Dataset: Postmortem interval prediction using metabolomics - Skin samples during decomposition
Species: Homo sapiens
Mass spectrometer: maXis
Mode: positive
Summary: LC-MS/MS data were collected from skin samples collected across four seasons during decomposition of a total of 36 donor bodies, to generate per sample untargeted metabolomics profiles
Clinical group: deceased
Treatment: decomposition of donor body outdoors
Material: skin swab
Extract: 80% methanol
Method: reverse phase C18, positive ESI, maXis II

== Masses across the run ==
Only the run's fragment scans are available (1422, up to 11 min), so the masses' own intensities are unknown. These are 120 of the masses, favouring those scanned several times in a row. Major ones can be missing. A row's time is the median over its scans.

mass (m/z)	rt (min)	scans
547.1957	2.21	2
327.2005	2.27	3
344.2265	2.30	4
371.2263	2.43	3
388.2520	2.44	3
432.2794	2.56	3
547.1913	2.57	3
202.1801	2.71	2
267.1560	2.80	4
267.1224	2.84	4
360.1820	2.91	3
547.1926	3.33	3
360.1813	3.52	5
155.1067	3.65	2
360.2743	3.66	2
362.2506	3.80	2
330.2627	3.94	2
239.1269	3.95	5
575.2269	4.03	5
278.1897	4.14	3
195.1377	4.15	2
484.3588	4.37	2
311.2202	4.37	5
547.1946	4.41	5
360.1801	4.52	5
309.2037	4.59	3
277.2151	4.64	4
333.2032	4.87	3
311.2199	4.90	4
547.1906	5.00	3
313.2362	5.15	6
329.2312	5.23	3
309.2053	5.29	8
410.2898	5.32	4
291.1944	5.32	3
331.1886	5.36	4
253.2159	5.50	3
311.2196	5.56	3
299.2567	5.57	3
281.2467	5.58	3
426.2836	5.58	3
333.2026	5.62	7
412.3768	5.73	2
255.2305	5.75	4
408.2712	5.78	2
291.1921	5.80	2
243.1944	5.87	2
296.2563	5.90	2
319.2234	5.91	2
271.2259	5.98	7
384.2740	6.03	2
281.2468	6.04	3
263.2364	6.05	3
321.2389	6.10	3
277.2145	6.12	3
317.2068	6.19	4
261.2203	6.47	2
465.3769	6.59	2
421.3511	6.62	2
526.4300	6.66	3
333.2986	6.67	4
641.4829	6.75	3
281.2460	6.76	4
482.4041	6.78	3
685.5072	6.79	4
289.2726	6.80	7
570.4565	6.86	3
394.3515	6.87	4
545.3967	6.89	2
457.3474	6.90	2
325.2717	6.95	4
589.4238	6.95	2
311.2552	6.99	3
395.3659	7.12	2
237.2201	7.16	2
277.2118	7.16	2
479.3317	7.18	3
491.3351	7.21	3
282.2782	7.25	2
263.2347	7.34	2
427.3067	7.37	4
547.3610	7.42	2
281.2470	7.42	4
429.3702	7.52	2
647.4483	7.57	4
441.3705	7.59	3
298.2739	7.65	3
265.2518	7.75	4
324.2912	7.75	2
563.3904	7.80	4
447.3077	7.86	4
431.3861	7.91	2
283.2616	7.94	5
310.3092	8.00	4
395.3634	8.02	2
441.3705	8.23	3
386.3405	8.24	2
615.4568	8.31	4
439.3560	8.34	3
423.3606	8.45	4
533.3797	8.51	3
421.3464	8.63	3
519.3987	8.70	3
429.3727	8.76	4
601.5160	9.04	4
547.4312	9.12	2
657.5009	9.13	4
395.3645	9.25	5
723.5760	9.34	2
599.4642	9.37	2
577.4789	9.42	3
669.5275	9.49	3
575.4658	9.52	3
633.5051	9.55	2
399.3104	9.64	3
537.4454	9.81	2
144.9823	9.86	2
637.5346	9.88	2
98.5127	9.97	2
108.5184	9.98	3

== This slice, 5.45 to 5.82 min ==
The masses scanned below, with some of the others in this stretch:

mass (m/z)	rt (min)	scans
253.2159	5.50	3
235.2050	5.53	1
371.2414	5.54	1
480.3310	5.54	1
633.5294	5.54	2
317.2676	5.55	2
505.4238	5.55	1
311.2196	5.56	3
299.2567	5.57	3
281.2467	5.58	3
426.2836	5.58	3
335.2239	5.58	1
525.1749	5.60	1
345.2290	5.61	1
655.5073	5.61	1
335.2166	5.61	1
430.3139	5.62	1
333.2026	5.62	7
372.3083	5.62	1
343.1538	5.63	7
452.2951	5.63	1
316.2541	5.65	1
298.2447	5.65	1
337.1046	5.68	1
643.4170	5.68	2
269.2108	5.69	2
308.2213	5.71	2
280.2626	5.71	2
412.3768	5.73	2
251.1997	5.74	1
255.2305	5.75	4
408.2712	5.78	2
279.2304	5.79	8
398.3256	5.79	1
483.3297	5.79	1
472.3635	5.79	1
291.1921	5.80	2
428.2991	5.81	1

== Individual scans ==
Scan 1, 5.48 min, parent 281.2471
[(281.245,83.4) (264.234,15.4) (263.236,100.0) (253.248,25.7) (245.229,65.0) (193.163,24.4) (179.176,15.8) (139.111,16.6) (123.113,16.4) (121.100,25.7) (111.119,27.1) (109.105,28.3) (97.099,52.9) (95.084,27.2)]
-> Composition C18H33O2+; not identified further.

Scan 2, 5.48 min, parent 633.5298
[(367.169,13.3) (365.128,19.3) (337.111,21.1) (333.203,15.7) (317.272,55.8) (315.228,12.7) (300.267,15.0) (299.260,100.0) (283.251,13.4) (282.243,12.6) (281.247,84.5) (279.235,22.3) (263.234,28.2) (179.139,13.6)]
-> Composition C36H73O8+; not identified further. A better scan would help confirm this. Estimated probability 0.93.
Peaks: 263.234: C18H31O+ | 281.247: C18H33O2+ | 299.260: C18H35O3+ | 317.272: C18H37O4+

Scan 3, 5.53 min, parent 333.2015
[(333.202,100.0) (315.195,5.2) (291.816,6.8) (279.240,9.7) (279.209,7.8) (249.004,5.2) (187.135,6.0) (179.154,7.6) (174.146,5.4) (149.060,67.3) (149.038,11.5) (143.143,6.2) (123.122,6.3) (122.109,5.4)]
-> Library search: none. Ranked ion formulas (unconfirmed): C15H29N2O6+ 0.32.

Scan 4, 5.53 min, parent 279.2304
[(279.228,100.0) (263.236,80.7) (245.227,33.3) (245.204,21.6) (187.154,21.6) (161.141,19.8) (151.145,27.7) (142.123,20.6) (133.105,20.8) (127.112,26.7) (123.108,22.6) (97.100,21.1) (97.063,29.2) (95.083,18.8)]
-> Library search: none. No confident formula. Low-mass fragments fit 97.100 C7H13+.

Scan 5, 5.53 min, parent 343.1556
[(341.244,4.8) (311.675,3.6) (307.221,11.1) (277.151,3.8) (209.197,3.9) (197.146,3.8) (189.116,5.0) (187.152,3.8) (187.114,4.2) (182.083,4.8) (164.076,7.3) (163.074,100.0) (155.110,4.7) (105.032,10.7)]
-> [M+H]+ of C20H22O5; probably Di(propylene glycol) dibenzoate, CC(COCC(C)OC(=O)c1ccccc1)OC(=O)c1ccccc1 or a near isomer. Estimated probability 0.75.
Peaks: 105.032: C7H5O+ | 163.074: C10H11O2+ loss of C10H12O3 | 187.114: C13H15O+ loss of C7H8O4
Candidates for C20H22O5 [M+H]+, with the chance of each: Di(propylene glycol) dibenzoate, CC(COCC(C)OC(=O)c1ccccc1)OC(=O)c1ccccc1, p=43% | none of these, p=57%

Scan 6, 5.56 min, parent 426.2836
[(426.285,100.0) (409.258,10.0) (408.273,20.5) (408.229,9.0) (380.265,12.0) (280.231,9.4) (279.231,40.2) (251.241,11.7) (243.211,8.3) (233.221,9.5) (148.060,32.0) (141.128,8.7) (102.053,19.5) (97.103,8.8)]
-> Ion formula probably C23H40NO6+. Estimated probability 0.83.
Peaks: 97.103: C7H13+ | 102.053: C4H8NO2+ | 141.128: C9H17O+ | 148.060: C5H10NO4+ | 243.211: C18H27+ loss of C5H13NO6 | 279.231: C18H31O2+ loss of C5H9NO4 | 408.273: C23H38NO5+ loss of H2O | 409.258: C23H37O6+ loss of NH3 | 426.285: C23H40NO6+ (precursor)
Candidates for C23H41NO7 [M+H-H2O]+, with the chance of each: 2-(17-carboxyheptadecanoylamino)pentanedioic acid, O=C(O)CCCCCCCCCCCCCCCCC(=O)NC(CCC(=O)O)C(=O)O, p=10% | none of these, p=90%

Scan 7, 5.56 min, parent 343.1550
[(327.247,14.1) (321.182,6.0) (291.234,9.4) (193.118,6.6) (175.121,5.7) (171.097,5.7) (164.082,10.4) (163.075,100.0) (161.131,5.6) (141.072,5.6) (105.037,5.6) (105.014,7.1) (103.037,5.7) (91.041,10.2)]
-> Tentatively Di(propylene glycol) dibenzoate, CC(COCC(C)OC(=O)c1ccccc1)OC(=O)c1ccccc1 (C20H22O5, [M+H]+). Estimated probability 0.60.
Peaks: 91.041: C3H7O3+ | 103.037: C4H7O3+ | 161.131: C12H17+ loss of C8H6O5 | 163.075: C10H11O2+ loss of C10H12O3
Candidates for C20H22O5 [M+H]+, with the chance of each: Di(propylene glycol) dibenzoate, CC(COCC(C)OC(=O)c1ccccc1)OC(=O)c1ccccc1, p=60% | 2-(2-benzoyloxypropoxy)propyl benzoate, CC(COC(=O)c1ccccc1)OCC(C)OC(=O)c1ccccc1, p=4% | none of these, p=36%

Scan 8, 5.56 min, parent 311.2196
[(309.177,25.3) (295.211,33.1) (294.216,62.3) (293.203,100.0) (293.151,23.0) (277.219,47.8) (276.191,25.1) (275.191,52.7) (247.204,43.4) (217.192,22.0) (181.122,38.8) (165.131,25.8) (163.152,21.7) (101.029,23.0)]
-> Composition C18H31O4+; not identified further. A better scan would help confirm this. Much of the strong signal is not assigned to this ion.

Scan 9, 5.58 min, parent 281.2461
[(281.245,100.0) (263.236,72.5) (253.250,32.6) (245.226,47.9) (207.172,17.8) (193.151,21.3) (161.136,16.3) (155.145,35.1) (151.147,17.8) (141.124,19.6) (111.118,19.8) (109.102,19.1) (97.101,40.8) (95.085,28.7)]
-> Composition C18H33O2+; not identified further. Estimated probability 0.99.
Peaks: 95.085: C7H11+ loss of C11H22O2 | 97.101: C7H13+ loss of C11H20O2 | 109.102: C8H13+ loss of C10H20O2 | 111.118: C8H15+ loss of C10H18O2 | 151.147: C11H19+ loss of C7H14O2 | 245.226: C18H29+ loss of 2 H2O | 253.250: C17H33O+ loss of CO | 263.236: C18H31O+ loss of H2O | 281.245: C18H33O2+ (precursor)

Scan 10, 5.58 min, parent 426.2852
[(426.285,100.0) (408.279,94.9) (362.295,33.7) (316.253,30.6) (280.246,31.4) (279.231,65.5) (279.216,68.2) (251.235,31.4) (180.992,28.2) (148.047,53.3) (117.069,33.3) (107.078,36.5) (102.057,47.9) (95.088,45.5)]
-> Ion formula probably C23H40NO6+. A better scan would help confirm this.

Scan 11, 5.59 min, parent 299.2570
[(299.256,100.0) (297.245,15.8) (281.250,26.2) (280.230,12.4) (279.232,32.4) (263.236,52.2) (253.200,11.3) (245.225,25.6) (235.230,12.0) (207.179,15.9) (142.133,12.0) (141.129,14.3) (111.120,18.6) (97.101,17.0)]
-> Composition C18H35O3+; not identified further.

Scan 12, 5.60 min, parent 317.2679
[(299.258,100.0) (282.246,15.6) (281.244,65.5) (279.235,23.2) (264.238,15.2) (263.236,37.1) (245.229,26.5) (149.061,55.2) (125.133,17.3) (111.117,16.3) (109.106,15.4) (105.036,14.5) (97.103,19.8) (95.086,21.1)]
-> Ion formula probably C18H37O4+. A better scan would help confirm this.

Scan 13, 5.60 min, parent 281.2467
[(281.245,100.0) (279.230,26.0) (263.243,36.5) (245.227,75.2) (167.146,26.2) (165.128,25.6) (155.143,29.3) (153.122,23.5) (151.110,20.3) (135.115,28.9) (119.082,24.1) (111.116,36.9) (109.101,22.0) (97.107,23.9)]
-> Tentatively the lipid FA 18:1;O (C18H34O3, [M+H-H2O]+).

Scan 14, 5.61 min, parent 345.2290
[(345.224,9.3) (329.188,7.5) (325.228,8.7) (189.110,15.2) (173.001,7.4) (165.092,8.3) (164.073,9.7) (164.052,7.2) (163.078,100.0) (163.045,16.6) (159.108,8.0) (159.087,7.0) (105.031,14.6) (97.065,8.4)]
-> Ion formula probably C18H33O6+. A better scan would help confirm this. Much of the strong signal is not assigned to this ion.

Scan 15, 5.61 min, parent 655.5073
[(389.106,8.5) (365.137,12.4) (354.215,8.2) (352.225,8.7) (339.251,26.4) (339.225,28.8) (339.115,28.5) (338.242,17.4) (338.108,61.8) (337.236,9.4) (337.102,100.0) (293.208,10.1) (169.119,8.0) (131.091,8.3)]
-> Ion formula probably C36H72NaO8+. Another ion of the same compound would help confirm this.

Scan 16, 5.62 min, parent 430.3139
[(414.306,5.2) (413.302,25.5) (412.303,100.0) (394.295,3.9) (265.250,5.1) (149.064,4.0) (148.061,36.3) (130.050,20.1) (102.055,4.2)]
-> Ion C23H44NO6+, likely [M+H]+ of C23H43NO6; structure open. Estimated probability 0.99. Class: Carboxylic acids and derivatives.
Peaks: 102.055: C4H8NO2+ | 130.050: C5H8NO3+ | 148.061: C5H10NO4+ | 412.303: C23H42NO5+ loss of H2O

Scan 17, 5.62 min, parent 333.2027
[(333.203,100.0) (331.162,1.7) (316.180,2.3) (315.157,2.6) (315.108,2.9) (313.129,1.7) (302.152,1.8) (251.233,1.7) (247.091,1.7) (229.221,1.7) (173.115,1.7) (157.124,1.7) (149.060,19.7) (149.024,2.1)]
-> Ion formula probably C20H29O4+. A better scan would help confirm this. Estimated probability 0.77.
Peaks: 149.024: C8H5O3+ loss of C12H24O | 149.060: C9H9O2+ loss of C11H20O2 | 157.124: C9H17O2+ loss of C11H12O2 | 333.203: C20H29O4+ (precursor)

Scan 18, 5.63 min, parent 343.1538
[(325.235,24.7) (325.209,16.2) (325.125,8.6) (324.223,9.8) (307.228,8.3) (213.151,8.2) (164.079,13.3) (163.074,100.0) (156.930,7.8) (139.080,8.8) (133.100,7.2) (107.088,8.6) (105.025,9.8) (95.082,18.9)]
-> Ion formula probably C20H23O5+. Estimated probability 0.58.
Peaks: 133.100: C10H13+ | 163.074: C10H11O2+ loss of C10H12O3
Candidates for C20H22O5 [M+H]+, with the chance of each: Di(propylene glycol) dibenzoate, CC(COCC(C)OC(=O)c1ccccc1)OC(=O)c1ccccc1, p=14% | none of these, p=86%

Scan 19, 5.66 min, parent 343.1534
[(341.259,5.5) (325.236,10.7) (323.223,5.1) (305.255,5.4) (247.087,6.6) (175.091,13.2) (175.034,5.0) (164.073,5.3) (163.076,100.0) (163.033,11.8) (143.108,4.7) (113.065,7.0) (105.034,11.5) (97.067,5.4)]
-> [M+H]+ of C20H22O5, probably Di(propylene glycol) dibenzoate, CC(COCC(C)OC(=O)c1ccccc1)OC(=O)c1ccccc1. Estimated probability 0.79.
Peaks: 97.067: C6H9O+ | 105.034: C7H5O+ benzoyl | 143.108: C8H15O2+ | 163.076: C10H11O2+ (piece *CC(C)OC(=O)c1ccccc1)
Candidates for C20H22O5 [M+H]+, with the chance of each: Di(propylene glycol) dibenzoate, CC(COCC(C)OC(=O)c1ccccc1)OC(=O)c1ccccc1, p=79% | none of these, p=21%

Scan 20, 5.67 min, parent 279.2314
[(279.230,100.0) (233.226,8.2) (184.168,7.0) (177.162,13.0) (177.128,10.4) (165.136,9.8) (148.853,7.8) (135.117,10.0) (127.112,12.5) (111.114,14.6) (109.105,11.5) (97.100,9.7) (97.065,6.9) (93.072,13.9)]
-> Ion formula probably C18H31O2+.

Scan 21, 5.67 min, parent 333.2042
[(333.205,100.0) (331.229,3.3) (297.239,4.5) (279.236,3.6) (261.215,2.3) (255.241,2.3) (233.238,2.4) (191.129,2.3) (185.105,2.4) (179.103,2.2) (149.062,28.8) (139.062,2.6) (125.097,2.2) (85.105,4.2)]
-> Ion formula probably C20H29O4+. A better scan would help confirm this.

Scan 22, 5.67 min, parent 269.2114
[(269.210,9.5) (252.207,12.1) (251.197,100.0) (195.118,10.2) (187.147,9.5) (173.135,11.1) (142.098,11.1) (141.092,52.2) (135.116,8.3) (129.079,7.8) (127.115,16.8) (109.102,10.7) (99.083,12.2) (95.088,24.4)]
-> Composition C16H29O3+; not identified further. A better scan would help confirm this.

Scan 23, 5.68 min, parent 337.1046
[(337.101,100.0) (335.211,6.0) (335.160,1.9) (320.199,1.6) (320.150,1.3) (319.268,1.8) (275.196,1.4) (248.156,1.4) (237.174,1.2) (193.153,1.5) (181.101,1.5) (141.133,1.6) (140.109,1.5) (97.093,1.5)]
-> Ion formula probably C18H18NaO5+. Another ion of the same compound would help confirm this.

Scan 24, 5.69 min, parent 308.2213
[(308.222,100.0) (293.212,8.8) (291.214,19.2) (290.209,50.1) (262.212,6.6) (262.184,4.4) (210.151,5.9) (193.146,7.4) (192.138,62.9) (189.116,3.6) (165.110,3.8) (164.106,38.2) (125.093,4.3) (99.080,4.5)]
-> Ion C18H30NO3+, likely [M+H]+ of C18H29NO3; structure open. Estimated probability 0.93.
Peaks: 99.080: C6H11O+ | 164.106: C10H14NO+ loss of C8H16O2 | 192.138: C12H18NO+ loss of C6H12O2 | 210.151: C12H20NO2+ loss of C6H10O | 290.209: C18H28NO2+ loss of H2O | 308.222: C18H30NO3+ (precursor)
Candidates for C18H29NO3 [M+H]+, with the chance of each: CCCCCc1ccc(C(=O)CCCCCCCC(=O)O)[nH]1 (in silico), p=15% | none of these, p=85%

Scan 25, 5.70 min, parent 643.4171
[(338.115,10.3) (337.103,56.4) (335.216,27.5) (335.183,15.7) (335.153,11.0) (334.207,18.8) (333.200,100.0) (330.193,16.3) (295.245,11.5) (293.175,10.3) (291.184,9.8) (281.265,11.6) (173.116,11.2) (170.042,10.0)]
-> Composition C36H60NaO8+; not identified further. A better scan would help confirm this.

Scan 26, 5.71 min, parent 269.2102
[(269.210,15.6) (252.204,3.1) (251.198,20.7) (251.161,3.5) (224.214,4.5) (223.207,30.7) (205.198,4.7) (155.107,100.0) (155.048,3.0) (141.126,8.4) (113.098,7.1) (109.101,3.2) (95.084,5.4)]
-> Composition C16H29O3+; not identified further. Estimated probability 0.95.
Peaks: 95.084: C7H11+ loss of C9H18O3 | 141.126: C9H17O+ loss of C7H12O2 | 155.107: C9H15O2+ loss of C7H14O | 223.207: C15H27O+ loss of CH2O2 | 269.210: C16H29O3+ (precursor)

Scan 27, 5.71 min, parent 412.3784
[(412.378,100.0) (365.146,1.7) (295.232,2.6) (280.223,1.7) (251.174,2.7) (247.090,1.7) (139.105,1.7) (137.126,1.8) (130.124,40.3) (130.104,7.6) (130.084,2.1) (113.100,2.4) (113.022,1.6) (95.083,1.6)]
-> Ion formula probably C25H50NO3+. Estimated probability 0.58.
Peaks: 113.022: C5H5O3+ | 130.124: C7H16NO+ | 412.378: C25H50NO3+ (precursor)

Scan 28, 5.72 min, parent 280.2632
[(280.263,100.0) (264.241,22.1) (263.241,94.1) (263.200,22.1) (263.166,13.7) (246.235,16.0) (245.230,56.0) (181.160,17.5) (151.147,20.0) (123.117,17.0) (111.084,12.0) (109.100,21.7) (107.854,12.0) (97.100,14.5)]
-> Ion formula probably C18H34NO+.

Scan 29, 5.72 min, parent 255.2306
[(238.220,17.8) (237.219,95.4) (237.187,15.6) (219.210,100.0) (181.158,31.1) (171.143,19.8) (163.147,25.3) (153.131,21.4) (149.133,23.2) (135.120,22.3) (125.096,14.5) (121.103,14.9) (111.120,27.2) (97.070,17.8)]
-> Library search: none. Ranked ion formulas (unconfirmed): C16H31O2+ 0.80. Assuming C16H31O2+: assigned ions: 237.219 C16H29O+, 219.210 C16H27+, 181.158 C12H21O+, 125.096 C8H13O+. Neutral losses: H2O to 237.219, 2 H2O to 219.210.

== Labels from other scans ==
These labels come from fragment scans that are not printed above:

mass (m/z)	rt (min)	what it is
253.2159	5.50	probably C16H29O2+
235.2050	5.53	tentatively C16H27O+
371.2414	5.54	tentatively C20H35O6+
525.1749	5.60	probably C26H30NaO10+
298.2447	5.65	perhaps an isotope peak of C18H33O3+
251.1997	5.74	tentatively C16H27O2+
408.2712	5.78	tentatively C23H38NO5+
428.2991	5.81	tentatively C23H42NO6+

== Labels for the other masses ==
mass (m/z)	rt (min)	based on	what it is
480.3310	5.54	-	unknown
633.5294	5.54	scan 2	probably C36H73O8+
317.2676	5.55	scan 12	tentatively C18H37O4+
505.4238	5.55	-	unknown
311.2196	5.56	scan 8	probably C18H31O4+ (the spectrum may be mixed)
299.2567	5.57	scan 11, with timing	probably [M+H]+ of the molecule that gives 281.2467 (tentatively FA 18:1;O)
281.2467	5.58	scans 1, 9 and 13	tentatively FA 18:1;O, C18H34O3 [M+H-H2O]+
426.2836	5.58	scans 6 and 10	tentatively C23H40NO6+
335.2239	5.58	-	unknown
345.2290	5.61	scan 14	tentatively C18H33O6+ (the spectrum may be mixed)
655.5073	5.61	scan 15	tentatively C36H72NaO8+
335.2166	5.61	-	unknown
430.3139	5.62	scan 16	probably C23H43NO6 [M+H]+
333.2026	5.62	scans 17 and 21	tentatively C20H29O4+
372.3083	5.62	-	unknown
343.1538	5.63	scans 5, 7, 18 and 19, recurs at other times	likely Di(propylene glycol) dibenzoate or an isomer, C20H22O5 [M+H]+, usually a lab contaminant (perhaps background, or a peak's tail)
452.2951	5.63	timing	probably [M+Na]+ of the molecule that gives 430.3139 (C23H43NO6)
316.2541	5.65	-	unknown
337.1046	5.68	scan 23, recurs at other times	tentatively C18H18NaO5+ (perhaps background, or a peak's tail)
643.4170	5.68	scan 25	probably C36H60NaO8+
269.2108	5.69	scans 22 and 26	probably C16H29O3+
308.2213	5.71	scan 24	probably C18H29NO3 [M+H]+
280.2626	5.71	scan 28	tentatively C18H34NO+
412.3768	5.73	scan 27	tentatively C25H50NO3+
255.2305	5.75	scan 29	unknown
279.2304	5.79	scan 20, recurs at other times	tentatively C18H31O2+ (perhaps background, or a peak's tail)
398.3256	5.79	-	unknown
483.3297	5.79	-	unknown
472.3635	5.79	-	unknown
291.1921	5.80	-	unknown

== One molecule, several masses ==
- At 5.58 min, 2 masses probably come from one molecule, tentatively FA 18:1;O (C18H34O3): 281.2467 [M+H-H2O]+ and 299.2567 [M+H]+.
- At 5.62 min, 2 masses probably come from one molecule, C23H43NO6: 430.3139 [M+H]+ and 452.2951 [M+Na]+.